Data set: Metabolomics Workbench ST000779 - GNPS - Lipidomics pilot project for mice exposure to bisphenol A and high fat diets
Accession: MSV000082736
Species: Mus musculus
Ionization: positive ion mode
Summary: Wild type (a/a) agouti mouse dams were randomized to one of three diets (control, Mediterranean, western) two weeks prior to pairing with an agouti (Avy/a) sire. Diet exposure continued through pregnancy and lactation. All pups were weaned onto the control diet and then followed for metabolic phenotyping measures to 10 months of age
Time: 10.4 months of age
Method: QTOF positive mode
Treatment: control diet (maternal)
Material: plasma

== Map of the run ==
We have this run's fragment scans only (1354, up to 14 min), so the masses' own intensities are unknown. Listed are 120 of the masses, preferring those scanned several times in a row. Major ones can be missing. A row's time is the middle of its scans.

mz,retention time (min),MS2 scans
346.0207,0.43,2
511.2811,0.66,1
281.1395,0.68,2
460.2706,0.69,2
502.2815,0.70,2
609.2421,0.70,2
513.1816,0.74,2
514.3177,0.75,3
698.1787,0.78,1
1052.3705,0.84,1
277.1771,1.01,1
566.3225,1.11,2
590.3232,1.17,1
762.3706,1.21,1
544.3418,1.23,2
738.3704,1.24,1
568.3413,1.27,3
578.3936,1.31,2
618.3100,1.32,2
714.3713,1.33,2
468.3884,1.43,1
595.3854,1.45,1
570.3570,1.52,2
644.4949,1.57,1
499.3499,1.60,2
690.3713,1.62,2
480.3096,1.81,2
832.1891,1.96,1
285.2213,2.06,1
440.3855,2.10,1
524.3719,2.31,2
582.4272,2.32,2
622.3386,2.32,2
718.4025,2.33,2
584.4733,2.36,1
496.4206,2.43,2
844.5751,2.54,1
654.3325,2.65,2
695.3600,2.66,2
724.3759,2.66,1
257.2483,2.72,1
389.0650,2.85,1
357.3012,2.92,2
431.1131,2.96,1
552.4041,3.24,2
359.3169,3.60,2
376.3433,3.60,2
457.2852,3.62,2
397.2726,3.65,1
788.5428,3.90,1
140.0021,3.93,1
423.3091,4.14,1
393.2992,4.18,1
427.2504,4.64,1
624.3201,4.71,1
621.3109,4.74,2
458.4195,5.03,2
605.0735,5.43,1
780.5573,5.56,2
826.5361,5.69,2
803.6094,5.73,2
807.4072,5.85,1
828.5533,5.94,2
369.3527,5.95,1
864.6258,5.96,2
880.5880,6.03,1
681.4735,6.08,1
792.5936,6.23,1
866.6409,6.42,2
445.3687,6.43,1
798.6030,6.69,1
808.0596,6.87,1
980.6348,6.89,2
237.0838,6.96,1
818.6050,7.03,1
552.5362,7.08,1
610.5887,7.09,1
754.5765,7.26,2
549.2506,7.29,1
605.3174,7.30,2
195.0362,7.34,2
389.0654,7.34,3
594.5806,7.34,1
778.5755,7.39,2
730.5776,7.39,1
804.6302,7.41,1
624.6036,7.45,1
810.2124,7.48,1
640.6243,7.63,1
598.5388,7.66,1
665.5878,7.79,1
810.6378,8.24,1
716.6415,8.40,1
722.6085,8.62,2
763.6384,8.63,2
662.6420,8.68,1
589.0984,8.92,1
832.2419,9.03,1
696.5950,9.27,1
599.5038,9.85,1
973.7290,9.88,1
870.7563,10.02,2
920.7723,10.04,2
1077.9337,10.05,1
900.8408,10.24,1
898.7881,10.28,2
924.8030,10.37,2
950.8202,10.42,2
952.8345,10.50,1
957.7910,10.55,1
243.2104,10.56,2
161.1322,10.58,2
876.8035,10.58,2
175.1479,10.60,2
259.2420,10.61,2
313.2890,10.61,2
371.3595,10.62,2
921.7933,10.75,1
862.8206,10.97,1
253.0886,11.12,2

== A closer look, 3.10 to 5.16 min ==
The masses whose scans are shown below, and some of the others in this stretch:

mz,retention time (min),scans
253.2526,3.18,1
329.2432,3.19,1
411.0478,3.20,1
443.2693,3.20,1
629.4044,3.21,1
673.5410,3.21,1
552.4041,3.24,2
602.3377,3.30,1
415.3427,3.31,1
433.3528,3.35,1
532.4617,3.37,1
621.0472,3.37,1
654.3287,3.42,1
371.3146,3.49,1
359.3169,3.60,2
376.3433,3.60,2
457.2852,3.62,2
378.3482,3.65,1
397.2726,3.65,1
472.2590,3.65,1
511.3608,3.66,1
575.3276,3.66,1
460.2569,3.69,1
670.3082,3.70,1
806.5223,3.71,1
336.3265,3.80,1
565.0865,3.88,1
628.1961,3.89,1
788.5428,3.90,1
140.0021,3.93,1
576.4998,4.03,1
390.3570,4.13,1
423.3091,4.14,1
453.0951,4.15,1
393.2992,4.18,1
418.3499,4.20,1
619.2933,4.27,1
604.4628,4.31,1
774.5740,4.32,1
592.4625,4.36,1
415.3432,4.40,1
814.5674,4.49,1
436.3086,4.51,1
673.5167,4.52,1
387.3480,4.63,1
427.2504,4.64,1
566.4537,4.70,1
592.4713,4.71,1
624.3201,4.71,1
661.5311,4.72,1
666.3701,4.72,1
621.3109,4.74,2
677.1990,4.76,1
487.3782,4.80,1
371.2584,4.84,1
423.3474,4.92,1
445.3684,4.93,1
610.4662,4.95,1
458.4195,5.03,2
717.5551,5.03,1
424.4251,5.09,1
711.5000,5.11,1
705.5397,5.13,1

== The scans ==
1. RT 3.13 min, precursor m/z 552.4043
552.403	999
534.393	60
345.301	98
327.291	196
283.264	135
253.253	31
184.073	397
C28H59NO7P+; most likely C28H58NO7P as [M+H]+. No structure assigned.
Fragment ions:
  184.073 C5H15NO4P+
  253.253 C17H33O+
  283.264 C18H35O2+
  327.291 C20H39O3+
  345.301 C20H41O4+
  534.393 C28H57NO6P+ loss of H2O
  552.403 C28H59NO7P+ (precursor)

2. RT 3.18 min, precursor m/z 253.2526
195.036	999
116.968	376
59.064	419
Best ion formula, uncertain: C17H33O+. May be an in-source fragment. Much of the strong signal is not assigned to this ion.

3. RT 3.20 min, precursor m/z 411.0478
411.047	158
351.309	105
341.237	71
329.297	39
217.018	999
Tentative formulas, best first: C18H21BrClN2O2+, score 0.17; C16H15N2O9S+, score 0.14. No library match.

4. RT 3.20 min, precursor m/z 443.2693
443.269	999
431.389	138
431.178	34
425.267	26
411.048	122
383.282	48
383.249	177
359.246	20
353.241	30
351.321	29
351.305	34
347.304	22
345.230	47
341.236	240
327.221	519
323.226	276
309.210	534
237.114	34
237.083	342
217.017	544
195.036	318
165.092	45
Losses from the precursor: C2H4O2 to 383.249. Tentative formulas, best first: C21H39N4O4S+, score 0.09. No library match.

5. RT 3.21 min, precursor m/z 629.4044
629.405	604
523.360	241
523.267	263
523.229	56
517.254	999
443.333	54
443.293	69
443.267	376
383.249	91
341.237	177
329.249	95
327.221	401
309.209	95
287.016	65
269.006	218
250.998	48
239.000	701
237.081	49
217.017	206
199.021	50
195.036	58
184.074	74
Ion formula C35H58NaO8+; adduct and structure open. Another ion of the same compound would help confirm this.

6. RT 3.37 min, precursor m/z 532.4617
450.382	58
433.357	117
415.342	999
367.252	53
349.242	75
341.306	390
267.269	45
Best ion formula, uncertain: C30H62NO6+.
Fragment ions:
  267.269 C18H35O+
  341.306 C21H41O3+
  415.342 C24H47O5+
  450.382 C24H52NO6+ loss of C6H10

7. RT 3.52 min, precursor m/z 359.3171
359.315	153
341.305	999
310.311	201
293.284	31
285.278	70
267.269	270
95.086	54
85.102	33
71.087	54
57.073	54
Ion formula C21H43O4+; adduct and structure open.
Fragment ions:
  95.086 C7H11+
  267.269 C18H35O+ loss of C3H8O3
  285.278 C18H37O2+ loss of C3H6O2
  341.305 C21H41O3+ loss of H2O
  359.315 C21H43O4+ (precursor)

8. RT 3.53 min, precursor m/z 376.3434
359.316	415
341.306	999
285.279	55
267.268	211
C21H46NO4+; most likely C21H42O4 as [M+NH4]+. No structure assigned. Class: Glycerolipids.
Fragment ions:
  267.268 C18H35O+
  285.279 C18H37O2+ loss of C3H9NO2
  341.306 C21H41O3+ loss of H2O + NH3
  359.316 C21H43O4+ loss of NH3

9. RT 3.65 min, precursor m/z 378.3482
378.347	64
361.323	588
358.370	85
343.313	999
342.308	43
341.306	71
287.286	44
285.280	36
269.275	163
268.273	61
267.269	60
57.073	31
Losses from the precursor: NH3 to 361.323, H2O + NH3 to 343.313. Tentative formulas, best first: C23H44N3O+, score 0.97. The first would be C23H43N3O as [M+H]+. Under C23H44N3O+: fragment formulas: 361.323 C23H41N2O+, 343.313 C23H39N2+, 267.269 C18H35O+. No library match.

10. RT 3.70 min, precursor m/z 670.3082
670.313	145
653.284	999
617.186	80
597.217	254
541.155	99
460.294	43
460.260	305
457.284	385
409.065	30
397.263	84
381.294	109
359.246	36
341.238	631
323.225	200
Losses from the precursor: NH3 to 653.284. No confident formula. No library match.

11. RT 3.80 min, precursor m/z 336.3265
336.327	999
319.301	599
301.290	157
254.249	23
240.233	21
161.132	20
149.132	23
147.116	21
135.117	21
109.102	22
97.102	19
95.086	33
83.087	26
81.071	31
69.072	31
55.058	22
Ion formula C22H42NO+; adduct and structure open.
Fragment ions:
  81.071 C6H9+
  83.087 C6H11+
  95.086 C7H11+
  301.290 C22H37+ loss of H2O + NH3
  319.301 C22H39O+ loss of NH3
  336.327 C22H42NO+ (precursor)

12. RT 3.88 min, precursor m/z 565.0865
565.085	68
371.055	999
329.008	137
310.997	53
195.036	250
Tentative formulas, best first: C21H27O14P2+, score 0.09. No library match.

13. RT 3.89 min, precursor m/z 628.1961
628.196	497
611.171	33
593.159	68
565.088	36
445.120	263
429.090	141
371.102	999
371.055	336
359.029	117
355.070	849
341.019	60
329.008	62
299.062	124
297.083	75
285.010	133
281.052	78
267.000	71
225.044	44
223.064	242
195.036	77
Reads as siloxane background ion.

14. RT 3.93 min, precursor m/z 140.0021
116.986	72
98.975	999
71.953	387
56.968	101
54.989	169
Reads as inorganic or metal-containing ion.

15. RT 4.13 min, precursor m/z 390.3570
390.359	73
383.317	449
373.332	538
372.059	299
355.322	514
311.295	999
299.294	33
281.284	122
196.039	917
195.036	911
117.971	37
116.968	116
Losses from the precursor: NH3 to 373.332, H2O + NH3 to 355.322. No confident formula. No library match.

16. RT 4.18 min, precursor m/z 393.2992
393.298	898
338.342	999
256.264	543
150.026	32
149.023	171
Best ion formula, uncertain: C22H42NaO4+. The call may need more than this one scan. Much of the strong signal is not assigned to this ion.

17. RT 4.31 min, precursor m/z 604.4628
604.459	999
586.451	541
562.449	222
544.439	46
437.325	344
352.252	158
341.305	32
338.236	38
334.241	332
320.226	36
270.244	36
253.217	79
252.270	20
[M+H]+ of C33H65NO6S; a weak lead is CCCCCCCCC=CCCCCCCCCC(O)C(=O)NC(CS(=O)(=O)O)C(O)CCCCCCCCCC or something close to it.
Fragment ions:
  253.217 C16H29O2+
  270.244 C16H32NO2+
  320.226 C16H34NO3S+
  334.241 C17H36NO3S+
  338.236 C16H36NO4S+
  341.305 C21H41O3+
  352.252 C17H38NO4S+
  544.439 C31H62NO4S+ loss of C2H4O2
  562.449 C31H64NO5S+ loss of C2H2O
  586.451 C33H64NO5S+ loss of H2O
  604.459 C33H66NO6S+ (precursor)

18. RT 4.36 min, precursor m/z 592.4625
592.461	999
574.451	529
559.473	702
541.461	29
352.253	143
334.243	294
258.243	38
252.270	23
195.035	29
C32H66NO6S+; most likely C32H65NO6S as [M+H]+. No structure assigned.
Fragment ions:
  258.243 C15H32NO2+
  334.243 C17H36NO3S+
  352.253 C17H38NO4S+
  574.451 C32H64NO5S+ loss of H2O
  592.461 C32H66NO6S+ (precursor)
Candidates for C32H65NO6S [M+H]+, with the chance of each:
  CC(C)CCCCCCCCCCCC(O)C(CS(=O)(=O)O)NC(=O)C(O)CCCCCCCCCCC(C)C: 0.23
  CCCCCCCCCCCCCCC(O)C(CS(=O)(=O)O)NC(=O)C(O)CCCCCCCCCCCCC: 0.14
  other: 0.63

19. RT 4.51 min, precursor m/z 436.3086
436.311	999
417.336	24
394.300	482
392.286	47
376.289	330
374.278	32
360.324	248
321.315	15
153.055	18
Losses from the precursor: C2H2O to 394.300, C2H4O2 to 376.289. Tentative formulas, best first: C22H46NO5S+, score 0.11. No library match.

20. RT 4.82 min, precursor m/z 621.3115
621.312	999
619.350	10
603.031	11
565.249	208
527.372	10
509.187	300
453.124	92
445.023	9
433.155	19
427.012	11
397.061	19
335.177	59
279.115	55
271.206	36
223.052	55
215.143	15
C33H51O7P2+; most likely C33H50O7P2 as [M+H]+. No structure assigned.
Fragment ions:
  215.143 C15H19O+
  223.052 C11H12O3P+
  271.206 C19H27O+
  279.115 C15H20O3P+
  397.061 C17H19O7P2+
  433.155 C19H31O7P2+
  453.124 C21H27O7P2+
  509.187 C25H35O7P2+
  565.249 C29H43O7P2+ loss of C4H8
  621.312 C33H51O7P2+ (precursor)

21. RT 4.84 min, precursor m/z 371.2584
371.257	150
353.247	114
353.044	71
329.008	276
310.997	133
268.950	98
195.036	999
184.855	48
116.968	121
Best ion formula, uncertain: C24H35O3+. Much of the strong signal is not assigned to this ion.

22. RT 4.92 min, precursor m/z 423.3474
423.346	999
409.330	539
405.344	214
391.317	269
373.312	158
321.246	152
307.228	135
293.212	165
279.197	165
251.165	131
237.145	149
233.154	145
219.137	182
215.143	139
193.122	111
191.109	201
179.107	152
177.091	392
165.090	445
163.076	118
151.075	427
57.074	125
No confident formula. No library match.

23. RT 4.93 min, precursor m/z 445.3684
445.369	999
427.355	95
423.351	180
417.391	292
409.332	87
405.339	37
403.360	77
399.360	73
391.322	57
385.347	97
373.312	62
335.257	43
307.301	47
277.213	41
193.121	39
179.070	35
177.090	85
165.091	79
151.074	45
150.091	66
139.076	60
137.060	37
Best ion formula, uncertain: C29H49O3+.

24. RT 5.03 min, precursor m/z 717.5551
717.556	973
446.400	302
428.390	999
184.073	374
Tentative formulas, best first: C39H78N2O7P+, score 0.30. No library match.

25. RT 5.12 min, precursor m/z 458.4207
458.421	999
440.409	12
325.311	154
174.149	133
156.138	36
C27H56NO4+; most likely C27H55NO4 as [M+H]+. No structure assigned. Class: Fatty Acyls.
Fragment ions:
  156.138 C9H18NO+
  174.149 C9H20NO2+
  325.311 C21H41O2+
  458.421 C27H56NO4+ (precursor)
Candidates for C27H55NO4 [M+H]+, with the chance of each:
  CCCCCCCCCCCCCCCCCC(=O)OC(C)CN(CC(C)O)CC(C)O (in silico): 0.10
  other: 0.90

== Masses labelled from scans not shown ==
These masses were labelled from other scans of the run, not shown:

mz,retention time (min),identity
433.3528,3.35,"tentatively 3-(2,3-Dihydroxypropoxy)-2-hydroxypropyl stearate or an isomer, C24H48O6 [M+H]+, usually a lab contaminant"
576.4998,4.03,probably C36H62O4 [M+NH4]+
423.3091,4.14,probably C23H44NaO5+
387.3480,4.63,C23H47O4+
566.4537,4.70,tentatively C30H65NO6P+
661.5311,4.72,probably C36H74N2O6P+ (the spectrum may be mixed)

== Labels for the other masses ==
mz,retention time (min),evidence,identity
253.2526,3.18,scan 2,tentatively C17H33O+ (the spectrum may be mixed)
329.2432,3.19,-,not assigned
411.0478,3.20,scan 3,not assigned
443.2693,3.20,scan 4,not assigned
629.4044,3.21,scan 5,probably C35H58NaO8+
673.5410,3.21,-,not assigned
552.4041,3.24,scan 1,probably C28H58NO7P [M+H]+
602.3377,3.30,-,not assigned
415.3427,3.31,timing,"probably [M+H-H2O]+ of the molecule that gives 433.3528 (C24H48O6), usually a lab contaminant"
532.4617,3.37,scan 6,tentatively C30H62NO6+
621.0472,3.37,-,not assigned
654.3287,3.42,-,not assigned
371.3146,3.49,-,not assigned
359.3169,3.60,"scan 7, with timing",probably [M+H]+ of the molecule that gives 376.3433 (C21H42O4)
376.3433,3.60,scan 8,probably C21H42O4 [M+NH4]+
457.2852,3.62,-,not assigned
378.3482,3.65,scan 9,not assigned
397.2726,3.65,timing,probably [M+K]+ of the molecule that gives 376.3433 (C21H42O4)
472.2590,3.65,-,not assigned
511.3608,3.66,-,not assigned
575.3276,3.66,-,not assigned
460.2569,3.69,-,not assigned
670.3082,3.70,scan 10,not assigned
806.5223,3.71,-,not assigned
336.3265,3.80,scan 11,C22H42NO+
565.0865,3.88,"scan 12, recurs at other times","not assigned (perhaps background, or a peak's tail)"
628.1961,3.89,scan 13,probably a siloxane background ion
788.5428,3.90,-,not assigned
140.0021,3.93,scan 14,probably an inorganic or metal-containing ion
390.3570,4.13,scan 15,not assigned
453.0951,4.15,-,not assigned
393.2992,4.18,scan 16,tentatively C22H42NaO4+ (the spectrum may be mixed)
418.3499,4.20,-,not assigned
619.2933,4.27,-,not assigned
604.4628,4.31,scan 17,"tentatively CCCCCCCCC=CCCCCCCCCC(O)C(=O)NC(CS(=O)(=O)O)C(O)CCCCCCCCCC or an isomer, C33H65NO6S [M+H]+"
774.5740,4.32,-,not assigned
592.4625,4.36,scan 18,probably C32H65NO6S [M+H]+
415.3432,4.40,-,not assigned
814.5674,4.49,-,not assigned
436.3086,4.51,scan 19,not assigned
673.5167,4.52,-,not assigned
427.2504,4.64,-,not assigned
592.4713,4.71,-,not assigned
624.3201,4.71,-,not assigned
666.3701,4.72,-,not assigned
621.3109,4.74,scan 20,probably C33H50O7P2 [M+H]+
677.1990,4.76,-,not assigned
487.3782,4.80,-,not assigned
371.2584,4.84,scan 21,tentatively C24H35O3+ (the spectrum may be mixed)
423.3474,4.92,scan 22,not assigned
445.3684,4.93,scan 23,tentatively C29H49O3+
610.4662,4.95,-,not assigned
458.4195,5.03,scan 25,probably C27H55NO4 [M+H]+
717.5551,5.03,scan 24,not assigned
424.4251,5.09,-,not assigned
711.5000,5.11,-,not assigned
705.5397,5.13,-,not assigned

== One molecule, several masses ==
- At 3.35 min, 2 masses probably come from one molecule, tentatively 3-(2,3-Dihydroxypropoxy)-2-hydroxypropyl stearate or an isomer (C24H48O6), usually a lab contaminant: 433.3528 [M+H]+ and 415.3427 [M+H-H2O]+.
- At 3.60 min, 3 masses probably come from one molecule, C21H42O4: 376.3433 [M+NH4]+, 359.3169 [M+H]+ and 397.2726 [M+K]+.